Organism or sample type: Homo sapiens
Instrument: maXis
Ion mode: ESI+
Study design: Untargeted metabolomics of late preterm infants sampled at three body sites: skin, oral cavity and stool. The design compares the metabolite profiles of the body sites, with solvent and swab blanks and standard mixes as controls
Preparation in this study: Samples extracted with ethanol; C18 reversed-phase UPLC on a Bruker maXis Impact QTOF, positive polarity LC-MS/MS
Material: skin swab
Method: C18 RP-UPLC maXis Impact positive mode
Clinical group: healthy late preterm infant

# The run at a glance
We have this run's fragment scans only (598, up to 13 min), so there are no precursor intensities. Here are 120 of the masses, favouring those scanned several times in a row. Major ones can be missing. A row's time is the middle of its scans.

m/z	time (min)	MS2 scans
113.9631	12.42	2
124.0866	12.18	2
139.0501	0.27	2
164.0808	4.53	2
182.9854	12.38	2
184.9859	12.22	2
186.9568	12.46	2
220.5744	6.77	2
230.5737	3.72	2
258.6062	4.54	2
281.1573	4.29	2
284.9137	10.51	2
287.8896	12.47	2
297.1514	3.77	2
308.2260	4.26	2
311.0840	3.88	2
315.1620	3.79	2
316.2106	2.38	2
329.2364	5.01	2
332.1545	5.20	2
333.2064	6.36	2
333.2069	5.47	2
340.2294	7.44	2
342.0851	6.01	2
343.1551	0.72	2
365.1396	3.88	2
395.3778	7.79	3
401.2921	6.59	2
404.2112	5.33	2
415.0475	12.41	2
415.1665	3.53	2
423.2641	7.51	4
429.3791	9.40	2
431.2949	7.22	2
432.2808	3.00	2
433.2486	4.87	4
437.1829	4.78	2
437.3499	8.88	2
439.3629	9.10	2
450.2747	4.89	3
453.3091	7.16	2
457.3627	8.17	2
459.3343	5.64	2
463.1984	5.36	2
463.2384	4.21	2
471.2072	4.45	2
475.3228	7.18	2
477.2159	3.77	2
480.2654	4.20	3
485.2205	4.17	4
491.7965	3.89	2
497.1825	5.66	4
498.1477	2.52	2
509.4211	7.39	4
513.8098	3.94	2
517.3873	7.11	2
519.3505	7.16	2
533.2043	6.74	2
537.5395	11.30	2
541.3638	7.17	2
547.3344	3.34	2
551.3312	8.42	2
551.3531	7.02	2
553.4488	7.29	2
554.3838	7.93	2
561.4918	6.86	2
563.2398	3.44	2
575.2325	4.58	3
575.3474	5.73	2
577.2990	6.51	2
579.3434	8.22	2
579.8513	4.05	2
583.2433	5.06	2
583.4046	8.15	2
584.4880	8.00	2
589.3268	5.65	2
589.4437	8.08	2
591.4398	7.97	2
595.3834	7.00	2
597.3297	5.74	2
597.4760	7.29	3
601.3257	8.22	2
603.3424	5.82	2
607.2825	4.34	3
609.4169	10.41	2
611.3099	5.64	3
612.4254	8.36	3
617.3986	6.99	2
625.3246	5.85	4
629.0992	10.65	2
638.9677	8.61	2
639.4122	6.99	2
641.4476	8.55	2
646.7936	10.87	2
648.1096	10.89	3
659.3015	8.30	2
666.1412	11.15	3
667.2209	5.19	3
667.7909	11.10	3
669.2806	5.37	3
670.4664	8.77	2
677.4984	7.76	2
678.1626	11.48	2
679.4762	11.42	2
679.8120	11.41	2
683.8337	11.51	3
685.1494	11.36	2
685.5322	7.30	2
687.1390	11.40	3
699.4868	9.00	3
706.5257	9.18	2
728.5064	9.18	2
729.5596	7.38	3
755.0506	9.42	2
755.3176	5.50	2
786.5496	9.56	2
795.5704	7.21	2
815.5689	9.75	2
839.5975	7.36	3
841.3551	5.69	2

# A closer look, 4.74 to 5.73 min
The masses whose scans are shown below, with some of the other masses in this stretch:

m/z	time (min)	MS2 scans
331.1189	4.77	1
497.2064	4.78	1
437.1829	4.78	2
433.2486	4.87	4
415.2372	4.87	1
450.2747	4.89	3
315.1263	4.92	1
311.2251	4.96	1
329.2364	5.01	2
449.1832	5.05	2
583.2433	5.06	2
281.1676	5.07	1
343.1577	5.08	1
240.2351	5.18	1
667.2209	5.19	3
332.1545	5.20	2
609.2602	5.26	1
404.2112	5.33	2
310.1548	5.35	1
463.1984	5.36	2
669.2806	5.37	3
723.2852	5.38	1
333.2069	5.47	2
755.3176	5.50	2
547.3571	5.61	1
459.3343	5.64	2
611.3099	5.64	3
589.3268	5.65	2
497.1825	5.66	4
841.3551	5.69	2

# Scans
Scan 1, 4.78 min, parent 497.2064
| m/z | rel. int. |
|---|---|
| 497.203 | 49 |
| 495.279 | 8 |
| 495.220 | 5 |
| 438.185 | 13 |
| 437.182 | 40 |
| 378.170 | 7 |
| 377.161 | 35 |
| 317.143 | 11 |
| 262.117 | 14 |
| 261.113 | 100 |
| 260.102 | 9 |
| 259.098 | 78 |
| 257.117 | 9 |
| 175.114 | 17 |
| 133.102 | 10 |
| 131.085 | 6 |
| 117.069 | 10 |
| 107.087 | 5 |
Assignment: Losses from the precursor: C2H4O2 to 437.182, C6H12O6 to 317.143.

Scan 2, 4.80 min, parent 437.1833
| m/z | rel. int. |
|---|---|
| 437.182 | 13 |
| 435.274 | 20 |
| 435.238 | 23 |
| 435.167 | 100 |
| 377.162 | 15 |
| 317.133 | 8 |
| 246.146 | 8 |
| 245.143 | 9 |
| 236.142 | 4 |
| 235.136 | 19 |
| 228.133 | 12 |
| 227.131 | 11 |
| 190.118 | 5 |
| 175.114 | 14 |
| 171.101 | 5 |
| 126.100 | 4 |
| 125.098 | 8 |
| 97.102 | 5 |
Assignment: Ion C20H30NaO9+, likely [M+Na]+ of C20H30O9; structure open. Some main peaks are unassigned, so the spectrum may be mixed.

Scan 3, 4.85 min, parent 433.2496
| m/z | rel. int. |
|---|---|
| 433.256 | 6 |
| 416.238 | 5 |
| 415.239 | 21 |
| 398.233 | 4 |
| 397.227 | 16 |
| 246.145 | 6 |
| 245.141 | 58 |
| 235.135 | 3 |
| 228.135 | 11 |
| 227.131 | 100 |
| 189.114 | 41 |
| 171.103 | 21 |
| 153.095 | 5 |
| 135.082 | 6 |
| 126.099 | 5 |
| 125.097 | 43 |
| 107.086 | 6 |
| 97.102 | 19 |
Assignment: Losses from the precursor: H2O to 415.239, 2 H2O to 397.227. Low-mass fragments fit 97.102 C7H13+.

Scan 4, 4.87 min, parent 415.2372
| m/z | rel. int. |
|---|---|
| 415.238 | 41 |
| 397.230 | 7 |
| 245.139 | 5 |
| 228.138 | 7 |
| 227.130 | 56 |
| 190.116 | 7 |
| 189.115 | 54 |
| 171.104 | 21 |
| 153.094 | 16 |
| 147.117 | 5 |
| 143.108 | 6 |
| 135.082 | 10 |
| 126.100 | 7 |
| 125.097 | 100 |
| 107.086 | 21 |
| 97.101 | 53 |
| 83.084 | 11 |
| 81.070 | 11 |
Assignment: Tentative composition C21H35O8+. Confidence 0.67.
Fragment ions: 81.070: C6H9+; 83.084: C6H11+; 97.101: C7H13+; 107.086: C8H11+; 125.097: C8H13O+; 135.082: C9H11O+; 143.108: C8H15O2+; 147.117: C11H15+; 189.115: C9H17O4+; 227.130: C12H19O4+; 245.139: C12H21O5+; 415.238: precursor

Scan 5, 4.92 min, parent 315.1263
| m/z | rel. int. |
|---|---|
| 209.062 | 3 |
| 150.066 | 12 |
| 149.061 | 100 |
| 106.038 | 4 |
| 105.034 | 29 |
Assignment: [M+H]+ of C18H18O5; probably Diethylene glycol dibenzoate, O=C(OCCOCCOC(=O)c1ccccc1)c1ccccc1 or a near isomer. Confidence 0.89.
Fragment ions: 105.034: C7H5O+; 149.061: C9H9O2+
Candidates for C18H18O5 [M+H]+, with the chance of each: Diethylene glycol dibenzoate, O=C(OCCOCCOC(=O)c1ccccc1)c1ccccc1, p=0.48; other, p=0.52

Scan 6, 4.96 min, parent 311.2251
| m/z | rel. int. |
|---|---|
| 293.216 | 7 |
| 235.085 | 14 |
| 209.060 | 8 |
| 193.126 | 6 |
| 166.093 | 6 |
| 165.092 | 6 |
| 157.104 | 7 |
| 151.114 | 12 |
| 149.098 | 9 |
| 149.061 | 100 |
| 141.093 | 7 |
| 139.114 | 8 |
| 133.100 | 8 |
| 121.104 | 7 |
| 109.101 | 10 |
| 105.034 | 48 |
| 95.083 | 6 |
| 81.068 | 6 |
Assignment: Composition C18H31O4+; not identified further. A better scan would help confirm this. Confidence 0.91.
Fragment ions: 81.068: C6H9+; 105.034: C7H5O+; 109.101: C8H13+; 133.100: C10H13+; 139.114: C9H15O+; 149.061: C9H9O2+; 149.098: C10H13O+; 165.092: C10H13O2+

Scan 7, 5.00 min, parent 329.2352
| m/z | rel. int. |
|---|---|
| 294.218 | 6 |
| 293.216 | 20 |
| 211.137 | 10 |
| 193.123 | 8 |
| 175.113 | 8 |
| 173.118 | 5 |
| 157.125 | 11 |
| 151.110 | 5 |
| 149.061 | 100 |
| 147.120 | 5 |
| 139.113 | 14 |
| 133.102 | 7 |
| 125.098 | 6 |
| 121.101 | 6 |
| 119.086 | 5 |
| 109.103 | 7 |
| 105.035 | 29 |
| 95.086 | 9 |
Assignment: Tentatively the lipid FA 18:2;O3 (C18H32O5, [M+H]+). Confidence 0.57.
Fragment ions: 95.086: C7H11+; 105.035: C7H5O+; 109.103: C8H13+; 119.086: C9H11+; 121.101: C9H13+; 125.098: C8H13O+; 133.102: C10H13+; 139.113: C9H15O+; 149.061: C9H9O2+; 151.110: C10H15O+; 173.118: C9H17O3+; 175.113: C12H15O+

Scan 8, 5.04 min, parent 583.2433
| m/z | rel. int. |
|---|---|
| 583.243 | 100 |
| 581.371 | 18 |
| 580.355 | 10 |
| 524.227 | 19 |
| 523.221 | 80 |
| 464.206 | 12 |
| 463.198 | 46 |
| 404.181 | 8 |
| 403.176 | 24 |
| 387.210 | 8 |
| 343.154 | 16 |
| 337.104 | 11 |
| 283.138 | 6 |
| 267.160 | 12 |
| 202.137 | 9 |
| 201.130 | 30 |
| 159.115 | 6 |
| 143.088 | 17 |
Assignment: Tentative composition C26H40NaO13+. Confidence 0.58.
Fragment ions: 143.088: C11H11+; 201.130: C14H17O+; 283.138: C11H23O8+; 343.154: C18H24NaO5+; 387.210: C21H32NaO5+; 403.176: C20H28NaO7+; 583.243: precursor

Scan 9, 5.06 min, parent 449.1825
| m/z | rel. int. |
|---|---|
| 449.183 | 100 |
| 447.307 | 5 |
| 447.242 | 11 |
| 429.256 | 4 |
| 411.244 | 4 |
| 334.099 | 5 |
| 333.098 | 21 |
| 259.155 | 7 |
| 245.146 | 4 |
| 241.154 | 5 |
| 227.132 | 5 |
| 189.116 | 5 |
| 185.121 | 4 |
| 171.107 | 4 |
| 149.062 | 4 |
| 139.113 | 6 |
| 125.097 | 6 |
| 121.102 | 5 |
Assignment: Tentative composition C21H30NaO9+. A better scan would help confirm this.

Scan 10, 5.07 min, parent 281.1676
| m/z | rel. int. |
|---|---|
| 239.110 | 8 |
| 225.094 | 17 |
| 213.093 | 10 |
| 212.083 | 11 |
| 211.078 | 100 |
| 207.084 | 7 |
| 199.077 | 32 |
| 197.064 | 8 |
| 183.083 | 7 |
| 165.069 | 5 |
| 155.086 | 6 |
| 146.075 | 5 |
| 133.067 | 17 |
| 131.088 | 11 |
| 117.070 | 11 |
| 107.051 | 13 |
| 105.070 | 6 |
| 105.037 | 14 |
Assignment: Tentative composition C18H21N2O+. A better scan would help confirm this. Some main peaks are unassigned, so the spectrum may be mixed.

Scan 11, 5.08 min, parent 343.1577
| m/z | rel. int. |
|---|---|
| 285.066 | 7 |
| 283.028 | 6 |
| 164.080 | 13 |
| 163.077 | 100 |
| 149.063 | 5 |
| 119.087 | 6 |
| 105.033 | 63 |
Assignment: [M+H]+ of C20H22O5; best candidate, uncertain: Di(propylene glycol) dibenzoate, CC(COCC(C)OC(=O)c1ccccc1)OC(=O)c1ccccc1. Confidence 0.61.
Fragment ions: 105.033: C7H5O+; 119.087: C9H11+; 163.077: C10H11O2+
Candidates for C20H22O5 [M+H]+, with the chance of each: Di(propylene glycol) dibenzoate, CC(COCC(C)OC(=O)c1ccccc1)OC(=O)c1ccccc1, p=0.61; 2-(2-benzoyloxypropoxy)propyl benzoate, CC(COC(=O)c1ccccc1)OCC(C)OC(=O)c1ccccc1, p=0.11; 3-(3-benzoyloxypropoxy)propyl benzoate, O=C(OCCCOCCCOC(=O)c1ccccc1)c1ccccc1, p=0.10; 2-(1-benzoyloxypropan-2-yloxy)propyl benzoate, CC(COC(=O)c1ccccc1)OC(C)COC(=O)c1ccccc1, p=0.09; other, p=0.09

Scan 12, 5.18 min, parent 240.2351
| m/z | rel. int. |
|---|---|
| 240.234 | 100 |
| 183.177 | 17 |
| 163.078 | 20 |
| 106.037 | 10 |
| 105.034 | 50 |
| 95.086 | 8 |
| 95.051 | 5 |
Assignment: Composition C15H30NO+; not identified further. A better scan would help confirm this.

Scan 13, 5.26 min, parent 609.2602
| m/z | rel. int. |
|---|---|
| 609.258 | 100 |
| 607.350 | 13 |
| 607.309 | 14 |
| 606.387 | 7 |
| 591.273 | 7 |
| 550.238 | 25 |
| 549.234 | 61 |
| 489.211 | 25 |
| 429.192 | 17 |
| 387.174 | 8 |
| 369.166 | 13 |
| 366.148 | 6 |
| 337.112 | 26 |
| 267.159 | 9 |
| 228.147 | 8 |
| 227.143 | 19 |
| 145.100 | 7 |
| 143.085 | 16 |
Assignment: Ion C28H42NaO13+, likely [M+Na]+ of C28H42O13; structure open. A better scan would help confirm this. Confidence 0.86.
Fragment ions: 369.166: C20H26NaO5+; 387.174: C20H28NaO6+; 429.192: C22H30NaO7+; 609.258: precursor

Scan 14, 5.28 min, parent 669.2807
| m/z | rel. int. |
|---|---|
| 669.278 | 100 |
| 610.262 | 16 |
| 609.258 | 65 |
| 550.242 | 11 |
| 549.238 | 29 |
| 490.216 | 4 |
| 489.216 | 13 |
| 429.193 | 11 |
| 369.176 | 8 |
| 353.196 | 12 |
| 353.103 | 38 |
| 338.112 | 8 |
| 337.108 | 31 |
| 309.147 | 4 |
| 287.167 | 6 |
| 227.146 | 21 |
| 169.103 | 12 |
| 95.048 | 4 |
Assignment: Tentative composition C30H46NaO15+. A better scan would help confirm this. Confidence 0.73.
Fragment ions: 169.103: C13H13+; 227.146: C16H19O+; 287.167: C18H23O3+; 369.176: C15H29O10+; 489.216: C19H37O14+; 669.278: precursor

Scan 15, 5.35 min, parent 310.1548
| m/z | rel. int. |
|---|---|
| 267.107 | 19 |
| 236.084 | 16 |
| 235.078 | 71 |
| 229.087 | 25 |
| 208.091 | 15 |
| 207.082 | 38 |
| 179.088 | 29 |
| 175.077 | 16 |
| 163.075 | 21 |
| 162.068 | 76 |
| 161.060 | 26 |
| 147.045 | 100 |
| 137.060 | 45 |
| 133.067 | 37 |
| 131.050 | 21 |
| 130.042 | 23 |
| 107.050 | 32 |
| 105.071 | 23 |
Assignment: Candidate ion formulas, none certain: C18H20N3O2+ 0.81. If right, neutral C18H19N3O2, [M+H]+. Assuming C18H20N3O2+: fragments: 235.078 C16H11O2+, 207.082 C15H11O+, 179.088 C14H11+, 175.077 C11H11O2+, 163.075 C10H11O2+, 161.060 C10H9O2+, 147.045 C9H7O2+, 137.060 C8H9O2+, 133.067 C9H9O+, 131.050 C9H7O+, 107.050 C7H7O+, 105.071 C8H9+.

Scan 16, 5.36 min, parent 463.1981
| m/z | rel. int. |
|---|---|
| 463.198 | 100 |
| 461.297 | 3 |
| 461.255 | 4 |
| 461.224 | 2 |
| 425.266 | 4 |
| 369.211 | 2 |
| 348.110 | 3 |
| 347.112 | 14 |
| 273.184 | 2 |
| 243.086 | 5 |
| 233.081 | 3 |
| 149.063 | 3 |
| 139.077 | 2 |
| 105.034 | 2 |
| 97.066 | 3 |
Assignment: Ion C22H32NaO9+, likely [M+Na]+ of C22H32O9; structure open. A better scan would help confirm this. Confidence 0.81.
Fragment ions: 97.066: C6H9O+; 105.034: C7H5O+; 139.077: C8H11O2+; 347.112: C16H20NaO7+; 463.198: precursor

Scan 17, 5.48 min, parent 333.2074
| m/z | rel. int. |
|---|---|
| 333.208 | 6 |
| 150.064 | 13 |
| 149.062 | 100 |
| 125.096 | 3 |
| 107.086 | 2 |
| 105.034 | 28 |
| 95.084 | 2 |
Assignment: Tentative composition C20H29O4+. A better scan would help confirm this. Confidence 0.83.
Fragment ions: 105.034: C7H5O+; 149.062: C9H9O2+; 333.208: precursor

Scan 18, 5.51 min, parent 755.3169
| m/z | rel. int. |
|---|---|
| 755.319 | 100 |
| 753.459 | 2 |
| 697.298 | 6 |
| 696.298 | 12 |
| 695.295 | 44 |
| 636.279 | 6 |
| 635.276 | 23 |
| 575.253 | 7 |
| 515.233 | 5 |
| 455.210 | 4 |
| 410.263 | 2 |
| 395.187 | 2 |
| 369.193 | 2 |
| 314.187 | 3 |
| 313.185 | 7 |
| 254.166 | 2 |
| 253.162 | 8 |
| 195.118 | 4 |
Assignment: Losses from the precursor: C2H4O2 to 695.295, C6H12O6 to 575.253.

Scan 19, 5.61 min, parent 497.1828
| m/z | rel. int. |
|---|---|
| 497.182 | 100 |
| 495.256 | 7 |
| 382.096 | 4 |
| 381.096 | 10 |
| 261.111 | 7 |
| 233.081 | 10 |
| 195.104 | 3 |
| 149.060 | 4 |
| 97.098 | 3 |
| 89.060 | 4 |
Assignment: Ion C25H30NaO9+, likely [M+Na]+ of C25H30O9; structure open. A better scan would help confirm this. Confidence 0.86.
Fragment ions: 89.060: C4H9O2+; 149.060: C9H9O2+; 195.104: C11H15O3+; 381.096: C19H18NaO7+; 497.182: precursor

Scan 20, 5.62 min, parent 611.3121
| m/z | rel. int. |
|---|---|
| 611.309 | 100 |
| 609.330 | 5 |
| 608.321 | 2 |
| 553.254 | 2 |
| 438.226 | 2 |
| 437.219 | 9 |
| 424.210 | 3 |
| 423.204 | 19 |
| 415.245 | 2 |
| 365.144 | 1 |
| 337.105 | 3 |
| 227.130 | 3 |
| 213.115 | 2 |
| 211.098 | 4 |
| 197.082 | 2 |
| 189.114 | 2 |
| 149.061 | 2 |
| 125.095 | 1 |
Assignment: Tentative composition C29H48NaO12+.
Fragment ions: 149.061: C9H9O2+; 189.114: C9H17O4+; 197.082: C10H13O4+; 211.098: C11H15O4+; 213.115: C11H17O4+; 227.130: C12H19O4+; 415.245: C23H36NaO5+; 611.309: precursor

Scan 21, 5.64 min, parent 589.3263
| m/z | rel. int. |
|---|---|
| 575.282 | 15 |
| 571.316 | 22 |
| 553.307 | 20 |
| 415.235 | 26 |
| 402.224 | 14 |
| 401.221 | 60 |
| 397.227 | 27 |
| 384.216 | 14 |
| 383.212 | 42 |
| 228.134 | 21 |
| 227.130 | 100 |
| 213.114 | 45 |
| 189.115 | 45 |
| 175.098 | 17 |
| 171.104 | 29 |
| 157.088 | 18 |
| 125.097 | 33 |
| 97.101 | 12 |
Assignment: Tentative composition C29H49O12+. This ion alone may not settle the call. Confidence 0.78.
Fragment ions: 97.101: C7H13+; 125.097: C8H13O+; 157.088: C8H13O3+; 171.104: C9H15O3+; 175.098: C8H15O4+; 213.114: C11H17O4+; 227.130: C12H19O4+; 383.212: C20H31O7+; 397.227: C21H33O7+; 401.221: C20H33O8+; 415.235: C21H35O8+; 553.307: C29H45O10+; 571.316: C29H47O11+

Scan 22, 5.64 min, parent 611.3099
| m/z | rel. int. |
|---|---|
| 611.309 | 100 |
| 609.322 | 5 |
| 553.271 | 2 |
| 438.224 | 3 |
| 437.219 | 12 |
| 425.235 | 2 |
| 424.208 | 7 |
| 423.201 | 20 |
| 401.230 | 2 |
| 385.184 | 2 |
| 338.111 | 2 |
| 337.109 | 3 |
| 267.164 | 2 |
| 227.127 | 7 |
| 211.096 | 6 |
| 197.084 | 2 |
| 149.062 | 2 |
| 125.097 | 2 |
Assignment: Tentative composition C29H48NaO12+.
Fragment ions: 125.097: C8H13O+; 149.062: C9H9O2+; 337.109: C11H22NaO10+; 401.230: C22H34NaO5+; 611.309: precursor

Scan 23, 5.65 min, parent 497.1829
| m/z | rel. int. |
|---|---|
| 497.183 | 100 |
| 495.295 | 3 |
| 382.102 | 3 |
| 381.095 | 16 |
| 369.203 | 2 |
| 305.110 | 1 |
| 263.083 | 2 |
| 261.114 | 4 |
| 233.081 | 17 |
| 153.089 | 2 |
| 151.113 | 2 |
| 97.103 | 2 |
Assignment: Ion C25H30NaO9+, likely [M+Na]+ of C25H30O9; structure open. Confidence 0.88.
Fragment ions: 97.103: C7H13+; 151.113: C10H15O+; 153.089: C7H14NaO2+; 261.114: C15H17O4+; 381.095: C19H18NaO7+; 497.183: precursor

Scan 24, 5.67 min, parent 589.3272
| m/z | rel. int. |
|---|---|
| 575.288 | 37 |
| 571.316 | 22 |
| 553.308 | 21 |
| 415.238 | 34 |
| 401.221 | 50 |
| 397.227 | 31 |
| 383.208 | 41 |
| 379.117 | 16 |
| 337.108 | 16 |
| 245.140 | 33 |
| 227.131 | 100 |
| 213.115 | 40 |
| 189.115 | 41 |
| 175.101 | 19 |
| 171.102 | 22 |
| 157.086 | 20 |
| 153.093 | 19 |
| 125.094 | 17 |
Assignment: Composition C29H49O12+; not identified further. A better scan would help confirm this. Confidence 0.91.
Fragment ions: 153.093: C9H13O2+; 157.086: C8H13O3+; 171.102: C9H15O3+; 213.115: C11H17O4+; 245.140: C12H21O5+; 383.208: C20H31O7+; 397.227: C21H33O7+; 401.221: C20H33O8+; 415.238: C21H35O8+; 553.308: C29H45O10+; 571.316: C29H47O11+

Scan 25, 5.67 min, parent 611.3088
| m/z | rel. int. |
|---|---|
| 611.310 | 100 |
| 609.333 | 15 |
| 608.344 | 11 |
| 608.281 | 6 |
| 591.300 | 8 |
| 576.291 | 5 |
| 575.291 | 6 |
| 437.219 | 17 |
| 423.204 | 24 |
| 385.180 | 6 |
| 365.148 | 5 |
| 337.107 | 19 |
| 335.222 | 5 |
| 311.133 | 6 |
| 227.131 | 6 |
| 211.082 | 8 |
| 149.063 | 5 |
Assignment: Tentative composition C29H48NaO12+.
Fragment ions: 211.082: C7H15O7+; 227.131: C12H19O4+; 311.133: C12H23O9+; 337.107: C11H22NaO10+; 365.148: C15H25O10+; 385.180: C17H30NaO8+; 611.310: precursor

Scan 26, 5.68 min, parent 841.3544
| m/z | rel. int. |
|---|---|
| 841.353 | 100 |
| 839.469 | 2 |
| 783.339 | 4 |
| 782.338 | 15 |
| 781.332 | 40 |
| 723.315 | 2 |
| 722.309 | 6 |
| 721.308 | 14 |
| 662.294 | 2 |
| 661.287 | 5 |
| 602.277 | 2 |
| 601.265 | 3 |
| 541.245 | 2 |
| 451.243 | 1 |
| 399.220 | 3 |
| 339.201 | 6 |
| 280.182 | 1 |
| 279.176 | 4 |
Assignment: Losses from the precursor: C2H4O2 to 781.332, C6H12O6 to 661.287.

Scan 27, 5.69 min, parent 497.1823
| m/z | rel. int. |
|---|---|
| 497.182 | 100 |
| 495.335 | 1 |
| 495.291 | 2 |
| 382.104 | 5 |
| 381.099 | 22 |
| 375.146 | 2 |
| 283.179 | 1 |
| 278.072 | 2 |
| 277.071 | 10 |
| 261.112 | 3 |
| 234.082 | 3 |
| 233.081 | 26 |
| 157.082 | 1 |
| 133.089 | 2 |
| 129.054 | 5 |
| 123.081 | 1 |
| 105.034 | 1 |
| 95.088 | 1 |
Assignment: Ion C25H30NaO9+, likely [M+Na]+ of C25H30O9; structure open. Confidence 0.86. Class: Benzene and substituted derivatives. A better scan would help confirm this.
Fragment ions: 105.034: C7H5O+; 123.081: C8H11O+; 157.082: C6H14NaO3+; 381.099: C19H18NaO7+; 497.182: precursor

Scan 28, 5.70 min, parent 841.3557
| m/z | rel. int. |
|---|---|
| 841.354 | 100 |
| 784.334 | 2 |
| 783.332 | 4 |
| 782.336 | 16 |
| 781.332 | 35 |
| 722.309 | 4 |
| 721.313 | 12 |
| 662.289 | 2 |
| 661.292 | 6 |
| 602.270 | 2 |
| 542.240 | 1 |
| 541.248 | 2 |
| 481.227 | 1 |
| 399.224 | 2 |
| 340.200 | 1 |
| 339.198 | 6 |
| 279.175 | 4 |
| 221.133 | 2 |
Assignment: Losses from the precursor: C2H4O2 to 781.332, C6H12O6 to 661.292.

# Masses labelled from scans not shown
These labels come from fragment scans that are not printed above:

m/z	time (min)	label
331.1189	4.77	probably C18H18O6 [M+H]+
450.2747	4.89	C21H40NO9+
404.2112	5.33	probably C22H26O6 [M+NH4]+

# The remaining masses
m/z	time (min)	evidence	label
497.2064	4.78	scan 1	unassigned
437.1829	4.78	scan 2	probably C20H30O9 [M+Na]+ (the spectrum may be mixed)
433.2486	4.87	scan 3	unassigned
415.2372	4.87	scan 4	tentatively C21H35O8+
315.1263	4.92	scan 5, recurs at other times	likely Diethylene glycol dibenzoate or an isomer, C18H18O5 [M+H]+, usually a lab contaminant (perhaps background, or a peak's tail)
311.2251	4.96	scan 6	probably C18H31O4+
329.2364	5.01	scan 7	tentatively FA 18:2;O3, C18H32O5 [M+H]+
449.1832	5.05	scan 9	tentatively C21H30NaO9+
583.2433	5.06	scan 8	tentatively C26H40NaO13+
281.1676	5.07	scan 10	tentatively C18H21N2O+ (the spectrum may be mixed)
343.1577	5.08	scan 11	tentatively Di(propylene glycol) dibenzoate, C20H22O5 [M+H]+, usually a lab contaminant
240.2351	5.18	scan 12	probably C15H30NO+
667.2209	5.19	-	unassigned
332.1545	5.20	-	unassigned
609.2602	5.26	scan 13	probably C28H42O13 [M+Na]+
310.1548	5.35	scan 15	unassigned
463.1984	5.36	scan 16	probably C22H32O9 [M+Na]+
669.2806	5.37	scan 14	tentatively C30H46NaO15+
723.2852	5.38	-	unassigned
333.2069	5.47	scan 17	tentatively C20H29O4+
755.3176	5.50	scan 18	unassigned
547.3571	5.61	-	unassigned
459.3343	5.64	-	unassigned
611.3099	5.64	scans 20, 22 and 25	tentatively C29H48NaO12+
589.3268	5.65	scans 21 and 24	tentatively C29H49O12+
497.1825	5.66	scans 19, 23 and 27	probably C25H30O9 [M+Na]+
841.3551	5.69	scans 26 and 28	unassigned